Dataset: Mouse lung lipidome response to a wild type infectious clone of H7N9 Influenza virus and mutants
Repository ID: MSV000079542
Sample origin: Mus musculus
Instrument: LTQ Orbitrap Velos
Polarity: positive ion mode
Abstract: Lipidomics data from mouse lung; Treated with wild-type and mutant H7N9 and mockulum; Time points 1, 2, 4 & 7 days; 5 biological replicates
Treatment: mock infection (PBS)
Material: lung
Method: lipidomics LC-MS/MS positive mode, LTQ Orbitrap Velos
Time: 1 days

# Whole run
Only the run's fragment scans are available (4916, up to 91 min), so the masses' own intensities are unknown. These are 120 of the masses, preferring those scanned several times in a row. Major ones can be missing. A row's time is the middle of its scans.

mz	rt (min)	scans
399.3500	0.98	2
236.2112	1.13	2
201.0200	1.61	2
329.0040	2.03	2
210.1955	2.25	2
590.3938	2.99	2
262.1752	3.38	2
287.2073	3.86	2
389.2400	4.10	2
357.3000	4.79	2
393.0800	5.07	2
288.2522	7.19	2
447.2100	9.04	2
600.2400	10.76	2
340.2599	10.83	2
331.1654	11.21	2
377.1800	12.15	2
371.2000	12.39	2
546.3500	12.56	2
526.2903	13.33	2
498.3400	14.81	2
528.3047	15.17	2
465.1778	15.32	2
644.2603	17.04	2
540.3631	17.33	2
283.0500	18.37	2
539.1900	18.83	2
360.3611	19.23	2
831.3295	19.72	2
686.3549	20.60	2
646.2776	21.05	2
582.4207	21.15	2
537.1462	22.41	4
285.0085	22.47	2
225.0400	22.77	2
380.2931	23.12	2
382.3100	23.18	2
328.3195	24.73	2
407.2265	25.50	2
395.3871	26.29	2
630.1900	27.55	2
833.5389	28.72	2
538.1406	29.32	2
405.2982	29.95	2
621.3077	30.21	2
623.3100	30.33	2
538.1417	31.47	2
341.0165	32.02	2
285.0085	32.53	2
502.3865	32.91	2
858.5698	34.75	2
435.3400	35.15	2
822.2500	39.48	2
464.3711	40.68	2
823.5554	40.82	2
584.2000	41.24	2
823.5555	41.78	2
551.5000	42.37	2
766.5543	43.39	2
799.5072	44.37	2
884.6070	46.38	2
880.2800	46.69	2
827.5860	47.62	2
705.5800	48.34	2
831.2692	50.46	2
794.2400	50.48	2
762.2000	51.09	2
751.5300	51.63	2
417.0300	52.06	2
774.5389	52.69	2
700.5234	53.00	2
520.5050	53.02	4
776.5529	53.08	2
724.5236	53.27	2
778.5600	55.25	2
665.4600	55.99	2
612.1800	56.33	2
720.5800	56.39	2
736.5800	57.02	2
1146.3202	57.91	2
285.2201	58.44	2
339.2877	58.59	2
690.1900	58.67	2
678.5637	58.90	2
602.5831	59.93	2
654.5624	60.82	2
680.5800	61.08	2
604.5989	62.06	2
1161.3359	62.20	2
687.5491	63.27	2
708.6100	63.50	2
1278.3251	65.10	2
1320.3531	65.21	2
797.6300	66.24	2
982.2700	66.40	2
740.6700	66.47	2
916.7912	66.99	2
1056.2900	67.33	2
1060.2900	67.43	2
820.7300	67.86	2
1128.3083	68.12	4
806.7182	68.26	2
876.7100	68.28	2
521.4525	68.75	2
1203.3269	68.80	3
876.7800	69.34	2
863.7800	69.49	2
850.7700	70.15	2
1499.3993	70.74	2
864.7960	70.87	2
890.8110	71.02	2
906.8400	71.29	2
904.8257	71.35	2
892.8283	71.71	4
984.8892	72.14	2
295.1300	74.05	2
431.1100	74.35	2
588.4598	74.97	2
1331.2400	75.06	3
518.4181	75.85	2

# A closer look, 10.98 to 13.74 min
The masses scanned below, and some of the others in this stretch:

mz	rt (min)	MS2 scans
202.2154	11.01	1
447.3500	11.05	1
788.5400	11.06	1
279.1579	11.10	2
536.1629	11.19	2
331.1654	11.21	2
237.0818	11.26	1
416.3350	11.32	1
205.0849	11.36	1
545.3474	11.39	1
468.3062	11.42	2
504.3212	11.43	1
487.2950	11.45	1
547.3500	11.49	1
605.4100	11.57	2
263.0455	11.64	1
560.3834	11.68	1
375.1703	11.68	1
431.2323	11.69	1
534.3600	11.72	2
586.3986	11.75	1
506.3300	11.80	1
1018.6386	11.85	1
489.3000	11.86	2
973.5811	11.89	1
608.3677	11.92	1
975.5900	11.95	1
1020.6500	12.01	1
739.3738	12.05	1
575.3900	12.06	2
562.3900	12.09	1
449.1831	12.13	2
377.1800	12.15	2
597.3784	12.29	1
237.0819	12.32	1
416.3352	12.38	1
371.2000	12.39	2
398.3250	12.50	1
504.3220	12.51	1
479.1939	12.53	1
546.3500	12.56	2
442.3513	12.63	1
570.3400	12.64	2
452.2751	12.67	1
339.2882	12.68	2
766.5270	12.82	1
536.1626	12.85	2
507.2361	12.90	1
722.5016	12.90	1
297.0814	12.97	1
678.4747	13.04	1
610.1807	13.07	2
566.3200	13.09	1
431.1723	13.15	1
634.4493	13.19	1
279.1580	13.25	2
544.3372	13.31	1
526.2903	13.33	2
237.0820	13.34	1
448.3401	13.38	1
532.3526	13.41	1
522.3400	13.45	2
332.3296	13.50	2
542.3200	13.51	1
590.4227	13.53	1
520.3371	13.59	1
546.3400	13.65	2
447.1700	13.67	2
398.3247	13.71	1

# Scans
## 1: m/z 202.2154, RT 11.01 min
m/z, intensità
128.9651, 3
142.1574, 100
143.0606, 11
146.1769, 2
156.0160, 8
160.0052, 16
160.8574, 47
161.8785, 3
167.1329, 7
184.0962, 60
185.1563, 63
Ion formula probably C12H28NO+. Some main peaks are unassigned, so the spectrum may be mixed.

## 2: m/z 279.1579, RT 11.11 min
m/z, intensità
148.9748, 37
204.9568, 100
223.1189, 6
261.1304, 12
Composition C16H23O4+; not identified further. This scan alone may not settle the call. Some main peaks are unassigned, so the spectrum may be mixed.

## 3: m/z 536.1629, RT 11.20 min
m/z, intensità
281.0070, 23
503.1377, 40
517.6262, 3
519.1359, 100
Reads as siloxane background ion. This scan alone may not settle the call. (p = 0.93)

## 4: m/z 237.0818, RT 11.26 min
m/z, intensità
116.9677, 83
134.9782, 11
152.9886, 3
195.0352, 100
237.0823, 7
Reads as inorganic or metal-containing ion. (p = 0.93)

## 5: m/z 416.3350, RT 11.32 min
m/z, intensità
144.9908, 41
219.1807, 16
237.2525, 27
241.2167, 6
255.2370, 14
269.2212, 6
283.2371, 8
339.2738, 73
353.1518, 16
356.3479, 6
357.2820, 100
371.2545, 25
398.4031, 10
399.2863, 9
Ion formula probably C23H46NO5+. This scan alone may not settle the call.

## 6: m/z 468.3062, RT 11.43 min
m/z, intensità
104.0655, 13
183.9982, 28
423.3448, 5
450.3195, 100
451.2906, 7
Ion formula probably C22H47NO7P+. This scan alone may not settle the call. Some main peaks are unassigned, so the spectrum may be mixed.

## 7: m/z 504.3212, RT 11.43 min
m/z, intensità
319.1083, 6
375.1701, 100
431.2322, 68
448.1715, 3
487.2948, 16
Ion formula probably C29H47NO4P+. (p = 0.59).
Annotated peaks: 319.1083 C17H20O4P+ | 375.1701 C21H28O4P+ | 431.2322 C25H36O4P+ | 487.2948 C29H44O4P+
Candidates for C29H43O4P [M+NH4]+, with the chance of each: CC(C)(C)c1cc2c(c(C(C)(C)C)c1)OP(=O)(O)Oc1c(cc(C(C)(C)C)cc1C(C)(C)C)C2 39% | none of these 61%

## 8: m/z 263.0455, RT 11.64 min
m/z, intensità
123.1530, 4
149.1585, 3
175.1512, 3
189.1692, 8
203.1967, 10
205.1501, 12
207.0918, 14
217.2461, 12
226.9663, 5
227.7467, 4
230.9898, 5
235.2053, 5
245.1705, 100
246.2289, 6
Ion formula probably C13H12O4P+. This scan alone may not settle the call. Some main peaks are unassigned, so the spectrum may be mixed.

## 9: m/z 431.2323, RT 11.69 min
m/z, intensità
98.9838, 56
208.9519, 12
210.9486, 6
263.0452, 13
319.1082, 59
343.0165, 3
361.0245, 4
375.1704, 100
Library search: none. Tentative formulas, best first: C25H36O4P+ 0.30. Neutral losses: C4H8 to 375.1704.

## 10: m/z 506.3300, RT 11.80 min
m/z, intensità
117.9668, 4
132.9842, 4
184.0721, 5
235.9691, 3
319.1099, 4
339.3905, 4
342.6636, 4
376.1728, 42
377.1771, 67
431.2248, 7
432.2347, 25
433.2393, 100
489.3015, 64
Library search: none. No confident formula.

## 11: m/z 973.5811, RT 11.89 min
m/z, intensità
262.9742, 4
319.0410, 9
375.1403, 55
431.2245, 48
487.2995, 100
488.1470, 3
Ion formula probably C58H87O8P2+. This scan alone may not settle the call. (p = 0.82).
Annotated peaks: 487.2995 C36H39O+

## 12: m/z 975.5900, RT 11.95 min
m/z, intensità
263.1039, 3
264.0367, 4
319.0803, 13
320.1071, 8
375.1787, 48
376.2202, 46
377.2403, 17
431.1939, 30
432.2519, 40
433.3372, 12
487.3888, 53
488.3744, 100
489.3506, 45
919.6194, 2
Ion formula probably C58H87O8P2+. What was isolated is the M+2 isotope of that ion. (p = 0.60)

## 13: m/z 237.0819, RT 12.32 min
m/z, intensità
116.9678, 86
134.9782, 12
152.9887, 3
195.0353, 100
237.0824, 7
Reads as inorganic or metal-containing ion. (p = 0.93)

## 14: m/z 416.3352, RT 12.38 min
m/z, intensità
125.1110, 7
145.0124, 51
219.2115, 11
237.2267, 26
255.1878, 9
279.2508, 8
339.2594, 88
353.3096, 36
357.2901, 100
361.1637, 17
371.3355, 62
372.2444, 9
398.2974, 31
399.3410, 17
Ion formula probably C23H46NO5+. This scan alone may not settle the call.

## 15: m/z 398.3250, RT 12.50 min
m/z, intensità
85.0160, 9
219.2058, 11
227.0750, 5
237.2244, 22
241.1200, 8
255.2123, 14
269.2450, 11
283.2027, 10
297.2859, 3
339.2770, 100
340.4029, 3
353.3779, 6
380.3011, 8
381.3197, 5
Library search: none. Tentative formulas, best first: C23H44NO4+ 0.10.

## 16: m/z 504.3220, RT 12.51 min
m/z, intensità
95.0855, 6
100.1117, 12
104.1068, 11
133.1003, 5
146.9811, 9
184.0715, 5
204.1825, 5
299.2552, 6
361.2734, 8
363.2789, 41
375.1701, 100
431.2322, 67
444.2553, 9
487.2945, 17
Ion formula probably C29H47NO4P+. (p = 0.67).
Annotated peaks: 95.0855 C7H11+ | 133.1003 C10H13+ | 375.1701 C21H28O4P+ | 431.2322 C25H36O4P+ | 487.2945 C29H44O4P+
Candidates for C29H43O4P [M+NH4]+, with the chance of each: CC(C)(C)c1cc2c(c(C(C)(C)C)c1)OP(=O)(O)Oc1c(cc(C(C)(C)C)cc1C(C)(C)C)C2 28% | COP1(=O)Oc2c(cc(C(C)(C)C)cc2C(C)(C)C)-c2cc(C(C)(C)C)cc(C(C)(C)C)c2O1 4% | none of these 68%

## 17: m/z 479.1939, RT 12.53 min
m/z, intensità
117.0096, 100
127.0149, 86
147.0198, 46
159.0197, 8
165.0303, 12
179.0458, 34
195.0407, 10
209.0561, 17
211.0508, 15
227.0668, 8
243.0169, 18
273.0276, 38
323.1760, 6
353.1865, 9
Ion C21H37O8P2+, likely [M+H]+ of C21H36O8P2; structure open. (p = 0.80).
Annotated peaks: 127.0149 C2H8O4P+ | 147.0198 C5H8O3P+ | 159.0197 C6H8O3P+ | 165.0303 C5H10O4P+ | 179.0458 C6H12O4P+ | 195.0407 C6H12O5P+ | 209.0561 C7H14O5P+ | 211.0508 C10H12O3P+ | 243.0169 C6H13O6P2+ | 273.0276 C7H15O7P2+ | 323.1760 C18H28O3P+ | 353.1865 C19H30O4P+
Candidates for C21H36O8P2 [M+H]+, with the chance of each: COP(=O)(OC)OCC1(CO)COP(Oc2ccc(C(C)(C)C)cc2C(C)(C)C)OC1 (in silico) 13% | none of these 87%

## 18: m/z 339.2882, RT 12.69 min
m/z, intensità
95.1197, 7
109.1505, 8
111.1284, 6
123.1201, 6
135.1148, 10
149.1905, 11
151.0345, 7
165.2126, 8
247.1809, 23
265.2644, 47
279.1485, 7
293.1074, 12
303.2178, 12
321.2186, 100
Composition C21H39O3+; not identified further. This scan alone may not settle the call. Some main peaks are unassigned, so the spectrum may be mixed.

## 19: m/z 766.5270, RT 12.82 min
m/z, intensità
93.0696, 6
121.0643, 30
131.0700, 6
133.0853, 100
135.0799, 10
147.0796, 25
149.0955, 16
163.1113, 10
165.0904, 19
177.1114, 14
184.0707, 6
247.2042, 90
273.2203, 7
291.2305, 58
Tentatively CCCCCCCCCc1ccc(OCCOCCOCCOCCOCCOCCOCCOCCOCCOCCOCCOCCO)cc1 or a related isomer (C39H72O13, [M+NH4]+). (p = 0.52). Likely class: Phenol ethers.
Annotated peaks: 93.0696 C7H9+ | 121.0643 C8H9O+ | 131.0700 C6H11O3+ | 133.0853 C6H13O3+ | 135.0799 C9H11O+ | 147.0796 C10H11O+ | 149.0955 C10H13O+ | 163.1113 C11H15O+ | 165.0904 C10H13O2+ | 177.1114 C8H17O4+ | 247.2042 C17H27O+ | 273.2203 C19H29O+ | 291.2305 C19H31O2+
Candidates for C39H72O13 [M+NH4]+, with the chance of each: CCCCCCCCCc1ccc(OCCOCCOCCOCCOCCOCCOCCOCCOCCOCCOCCOCCO)cc1 28% | CCC(C)CCC(CC)c1ccc(OCCOCCOCCOCCOCCOCCOCCOCCOCCOCCOCCOCCO)cc1 4% | CCCCCCC(C)(C)c1ccc(OCCOCCOCCOCCOCCOCCOCCOCCOCCOCCOCCOCCO)cc1 3% | none of these 65%

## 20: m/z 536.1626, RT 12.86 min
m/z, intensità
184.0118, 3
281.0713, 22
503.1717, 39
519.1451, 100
Reads as siloxane background ion. This scan alone may not settle the call. (p = 0.93)

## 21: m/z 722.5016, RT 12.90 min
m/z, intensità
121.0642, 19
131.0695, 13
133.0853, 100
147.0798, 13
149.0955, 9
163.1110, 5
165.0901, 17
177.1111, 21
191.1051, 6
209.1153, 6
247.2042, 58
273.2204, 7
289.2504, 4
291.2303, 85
Tentatively CCCCCCCCCc1ccc(OCCOCCOCCOCCOCCOCCOCCOCCOCCOCCOCCO)cc1 or a related isomer (C37H68O12, [M+NH4]+). (p = 0.53). Likely class: Phenol ethers.
Annotated peaks: 121.0642 C8H9O+ | 131.0695 C6H11O3+ | 133.0853 C6H13O3+ | 147.0798 C10H11O+ | 149.0955 C10H13O+ | 163.1110 C11H15O+ | 165.0901 C10H13O2+ | 177.1111 C8H17O4+ | 191.1051 C12H15O2+ | 209.1153 C12H17O3+ | 247.2042 C17H27O+ | 273.2204 C19H29O+ | 289.2504 C20H33O+ | 291.2303 C19H31O2+
Candidates for C37H68O12 [M+NH4]+, with the chance of each: CCCCCCCCCc1ccc(OCCOCCOCCOCCOCCOCCOCCOCCOCCOCCOCCO)cc1 28% | CCCCCCC(C)(C)c1ccc(OCCOCCOCCOCCOCCOCCOCCOCCOCCOCCOCCO)cc1 5% | CCC(C)CCC(CC)c1ccc(OCCOCCOCCOCCOCCOCCOCCOCCOCCOCCOCCO)cc1 5% | CCCCCC(C)(CC)c1ccc(OCCOCCOCCOCCOCCOCCOCCOCCOCCOCCOCCO)cc1 4% | none of these 58%

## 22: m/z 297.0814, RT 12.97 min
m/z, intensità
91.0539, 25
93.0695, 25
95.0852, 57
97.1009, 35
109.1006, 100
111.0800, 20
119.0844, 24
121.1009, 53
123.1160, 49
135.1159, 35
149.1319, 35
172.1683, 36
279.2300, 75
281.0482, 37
Reads as siloxane background ion. This scan alone may not settle the call. (p = 0.93)

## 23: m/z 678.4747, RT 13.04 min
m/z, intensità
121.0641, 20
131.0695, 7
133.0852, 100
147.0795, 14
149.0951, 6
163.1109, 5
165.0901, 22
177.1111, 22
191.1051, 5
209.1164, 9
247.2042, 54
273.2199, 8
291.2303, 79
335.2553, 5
Tentatively CCCCCCCCCc1ccc(OCCOCCOCCOCCOCCOCCOCCOCCOCCOCCO)cc1 or a related isomer (C35H64O11, [M+NH4]+). (p = 0.53). Likely class: Phenol ethers.
Annotated peaks: 121.0641 C8H9O+ | 131.0695 C6H11O3+ | 133.0852 C6H13O3+ | 147.0795 C10H11O+ | 149.0951 C10H13O+ | 163.1109 C11H15O+ | 165.0901 C10H13O2+ | 177.1111 C8H17O4+ | 191.1051 C12H15O2+ | 209.1164 C12H17O3+ | 247.2042 C17H27O+ | 273.2199 C19H29O+ | 291.2303 C19H31O2+ | 335.2553 C21H35O3+
Candidates for C35H64O11 [M+NH4]+, with the chance of each: CCCCCCCCCc1ccc(OCCOCCOCCOCCOCCOCCOCCOCCOCCOCCO)cc1 19% | CC(C)CC(C)CC(C)c1ccc(OCCOCCOCCOCCOCCOCCOCCOCCOCCOCCO)cc1 6% | CCC(C)CCC(CC)c1ccc(OCCOCCOCCOCCOCCOCCOCCOCCOCCOCCO)cc1 6% | CCCCCCC(C)(C)c1ccc(OCCOCCOCCOCCOCCOCCOCCOCCOCCOCCO)cc1 4% | CC(C)CCCCCCc1ccc(OCCOCCOCCOCCOCCOCCOCCOCCOCCOCCO)cc1 3% | none of these 62%

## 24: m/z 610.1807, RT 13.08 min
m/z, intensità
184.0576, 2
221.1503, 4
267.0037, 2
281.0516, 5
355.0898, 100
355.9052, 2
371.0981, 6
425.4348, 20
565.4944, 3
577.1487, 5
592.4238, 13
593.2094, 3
Reads as siloxane background ion. This scan alone may not settle the call. (p = 0.93)

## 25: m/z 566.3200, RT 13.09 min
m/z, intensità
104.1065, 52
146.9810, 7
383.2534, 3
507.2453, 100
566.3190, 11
Likely the lipid LPC 20:4 (C28H50NO7P, [M+Na]+). (p = 0.89).
Annotated peaks: 104.1065 C5H14NO+ | 146.9810 C2H5NaO4P+ | 507.2453 C25H41NaO7P+ | 566.3190 C28H50NNaO7P+ (precursor)

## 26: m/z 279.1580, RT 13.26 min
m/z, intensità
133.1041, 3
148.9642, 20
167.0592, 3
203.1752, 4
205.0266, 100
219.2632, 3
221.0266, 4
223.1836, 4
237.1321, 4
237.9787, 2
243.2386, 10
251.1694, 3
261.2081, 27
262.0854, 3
Composition C16H23O4+; not identified further. This scan alone may not settle the call. Some main peaks are unassigned, so the spectrum may be mixed.

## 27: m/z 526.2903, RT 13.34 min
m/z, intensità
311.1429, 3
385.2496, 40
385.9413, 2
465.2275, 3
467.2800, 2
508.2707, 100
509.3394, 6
Composition C27H45NO7P+; not identified further. This scan alone may not settle the call. Some main peaks are unassigned, so the spectrum may be mixed.

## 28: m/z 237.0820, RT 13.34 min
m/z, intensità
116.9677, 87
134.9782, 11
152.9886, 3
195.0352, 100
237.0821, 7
Reads as inorganic or metal-containing ion. (p = 0.93)

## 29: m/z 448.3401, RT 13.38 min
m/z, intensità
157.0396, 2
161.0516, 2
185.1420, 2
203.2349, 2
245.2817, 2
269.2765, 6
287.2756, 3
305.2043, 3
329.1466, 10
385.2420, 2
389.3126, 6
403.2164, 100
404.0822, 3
Ion formula probably C27H46NO4+. Some main peaks are unassigned, so the spectrum may be mixed.

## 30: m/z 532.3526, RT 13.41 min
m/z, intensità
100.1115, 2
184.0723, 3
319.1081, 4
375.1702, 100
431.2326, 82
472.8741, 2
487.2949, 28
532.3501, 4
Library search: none. Tentative formulas, best first: C31H51NO4P+ 0.28. Neutral losses: C2H7N to 487.2949.

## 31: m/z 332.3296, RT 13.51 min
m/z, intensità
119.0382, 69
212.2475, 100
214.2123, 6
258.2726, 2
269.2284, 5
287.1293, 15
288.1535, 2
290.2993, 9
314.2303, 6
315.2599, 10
Composition C23H42N+; not identified further. This scan alone may not settle the call. Some main peaks are unassigned, so the spectrum may be mixed.

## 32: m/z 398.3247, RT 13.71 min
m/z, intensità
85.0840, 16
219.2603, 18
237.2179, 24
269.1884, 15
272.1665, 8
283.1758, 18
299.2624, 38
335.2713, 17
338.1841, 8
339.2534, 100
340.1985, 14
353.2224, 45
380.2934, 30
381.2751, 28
Ion formula probably C23H44NO4+.

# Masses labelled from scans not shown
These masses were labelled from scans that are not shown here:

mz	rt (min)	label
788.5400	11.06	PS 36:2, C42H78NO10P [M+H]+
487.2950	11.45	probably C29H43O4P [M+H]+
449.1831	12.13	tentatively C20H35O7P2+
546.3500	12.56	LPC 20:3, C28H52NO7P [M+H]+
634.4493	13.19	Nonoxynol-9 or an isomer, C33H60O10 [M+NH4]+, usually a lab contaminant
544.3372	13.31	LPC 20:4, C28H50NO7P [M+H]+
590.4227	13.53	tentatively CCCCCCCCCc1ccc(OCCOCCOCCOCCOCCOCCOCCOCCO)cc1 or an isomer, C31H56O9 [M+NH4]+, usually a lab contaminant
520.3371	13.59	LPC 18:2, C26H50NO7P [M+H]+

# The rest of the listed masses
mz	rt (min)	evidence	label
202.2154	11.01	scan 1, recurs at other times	tentatively C12H28NO+ (the spectrum may be mixed) (perhaps background, or a peak's tail)
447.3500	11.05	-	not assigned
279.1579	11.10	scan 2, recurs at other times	probably C16H23O4+ (the spectrum may be mixed) (perhaps background, or a peak's tail)
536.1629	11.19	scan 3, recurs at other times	probably a siloxane background ion (perhaps background, or a peak's tail)
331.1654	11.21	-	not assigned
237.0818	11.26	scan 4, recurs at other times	probably an inorganic or metal-containing ion (perhaps background, or a peak's tail)
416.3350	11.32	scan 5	tentatively C23H46NO5+
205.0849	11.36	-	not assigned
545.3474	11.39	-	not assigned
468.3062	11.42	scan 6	tentatively C22H47NO7P+ (the spectrum may be mixed)
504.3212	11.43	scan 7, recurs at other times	tentatively C29H47NO4P+ (perhaps background, or a peak's tail)
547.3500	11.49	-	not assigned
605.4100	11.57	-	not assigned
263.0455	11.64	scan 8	tentatively C13H12O4P+ (the spectrum may be mixed)
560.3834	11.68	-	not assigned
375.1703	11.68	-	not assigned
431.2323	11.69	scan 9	not assigned
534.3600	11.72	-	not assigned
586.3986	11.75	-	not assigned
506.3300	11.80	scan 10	not assigned
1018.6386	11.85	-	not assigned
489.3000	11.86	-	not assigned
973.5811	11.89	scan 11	tentatively C58H87O8P2+
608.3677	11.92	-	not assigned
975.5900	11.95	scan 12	perhaps an isotope peak of C58H87O8P2+
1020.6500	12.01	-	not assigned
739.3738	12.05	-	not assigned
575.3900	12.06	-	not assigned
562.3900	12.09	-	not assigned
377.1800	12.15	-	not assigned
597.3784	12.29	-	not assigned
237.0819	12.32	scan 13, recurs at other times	probably an inorganic or metal-containing ion (perhaps background, or a peak's tail)
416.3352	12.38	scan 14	tentatively C23H46NO5+
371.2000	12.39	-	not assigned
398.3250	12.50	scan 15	not assigned
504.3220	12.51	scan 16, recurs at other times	tentatively C29H47NO4P+ (perhaps background, or a peak's tail)
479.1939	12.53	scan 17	probably C21H36O8P2 [M+H]+
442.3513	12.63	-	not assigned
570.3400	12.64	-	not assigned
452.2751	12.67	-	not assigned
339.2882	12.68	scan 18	probably C21H39O3+ (the spectrum may be mixed)
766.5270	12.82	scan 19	tentatively CCCCCCCCCc1ccc(OCCOCCOCCOCCOCCOCCOCCOCCOCCOCCOCCOCCO)cc1 or an isomer, C39H72O13 [M+NH4]+, usually a lab contaminant
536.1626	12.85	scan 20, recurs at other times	probably a siloxane background ion (perhaps background, or a peak's tail)
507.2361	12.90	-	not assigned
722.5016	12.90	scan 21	tentatively CCCCCCCCCc1ccc(OCCOCCOCCOCCOCCOCCOCCOCCOCCOCCOCCO)cc1 or an isomer, C37H68O12 [M+NH4]+, usually a lab contaminant
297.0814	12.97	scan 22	probably a siloxane background ion
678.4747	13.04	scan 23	tentatively CCCCCCCCCc1ccc(OCCOCCOCCOCCOCCOCCOCCOCCOCCOCCO)cc1 or an isomer, C35H64O11 [M+NH4]+, usually a lab contaminant
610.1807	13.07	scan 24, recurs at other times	probably a siloxane background ion (perhaps background, or a peak's tail)
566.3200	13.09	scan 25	likely LPC 20:4, C28H50NO7P [M+Na]+
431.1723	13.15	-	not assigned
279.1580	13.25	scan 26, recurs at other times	probably C16H23O4+ (the spectrum may be mixed) (perhaps background, or a peak's tail)
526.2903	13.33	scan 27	probably C27H45NO7P+ (the spectrum may be mixed)
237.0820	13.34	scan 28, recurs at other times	probably an inorganic or metal-containing ion (perhaps background, or a peak's tail)
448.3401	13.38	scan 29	tentatively C27H46NO4+ (the spectrum may be mixed)
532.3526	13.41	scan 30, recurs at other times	not assigned (perhaps background, or a peak's tail)
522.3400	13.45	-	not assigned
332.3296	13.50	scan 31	probably C23H42N+ (the spectrum may be mixed)
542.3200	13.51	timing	probably [M+Na]+ of the molecule that gives 520.3371 (LPC 18:2)
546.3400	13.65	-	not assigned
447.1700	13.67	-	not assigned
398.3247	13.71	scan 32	tentatively C23H44NO4+

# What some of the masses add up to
- At 13.59 min, 2 masses probably come from one molecule, LPC 18:2 (C26H50NO7P): 520.3371 [M+H]+ and 542.3200 [M+Na]+.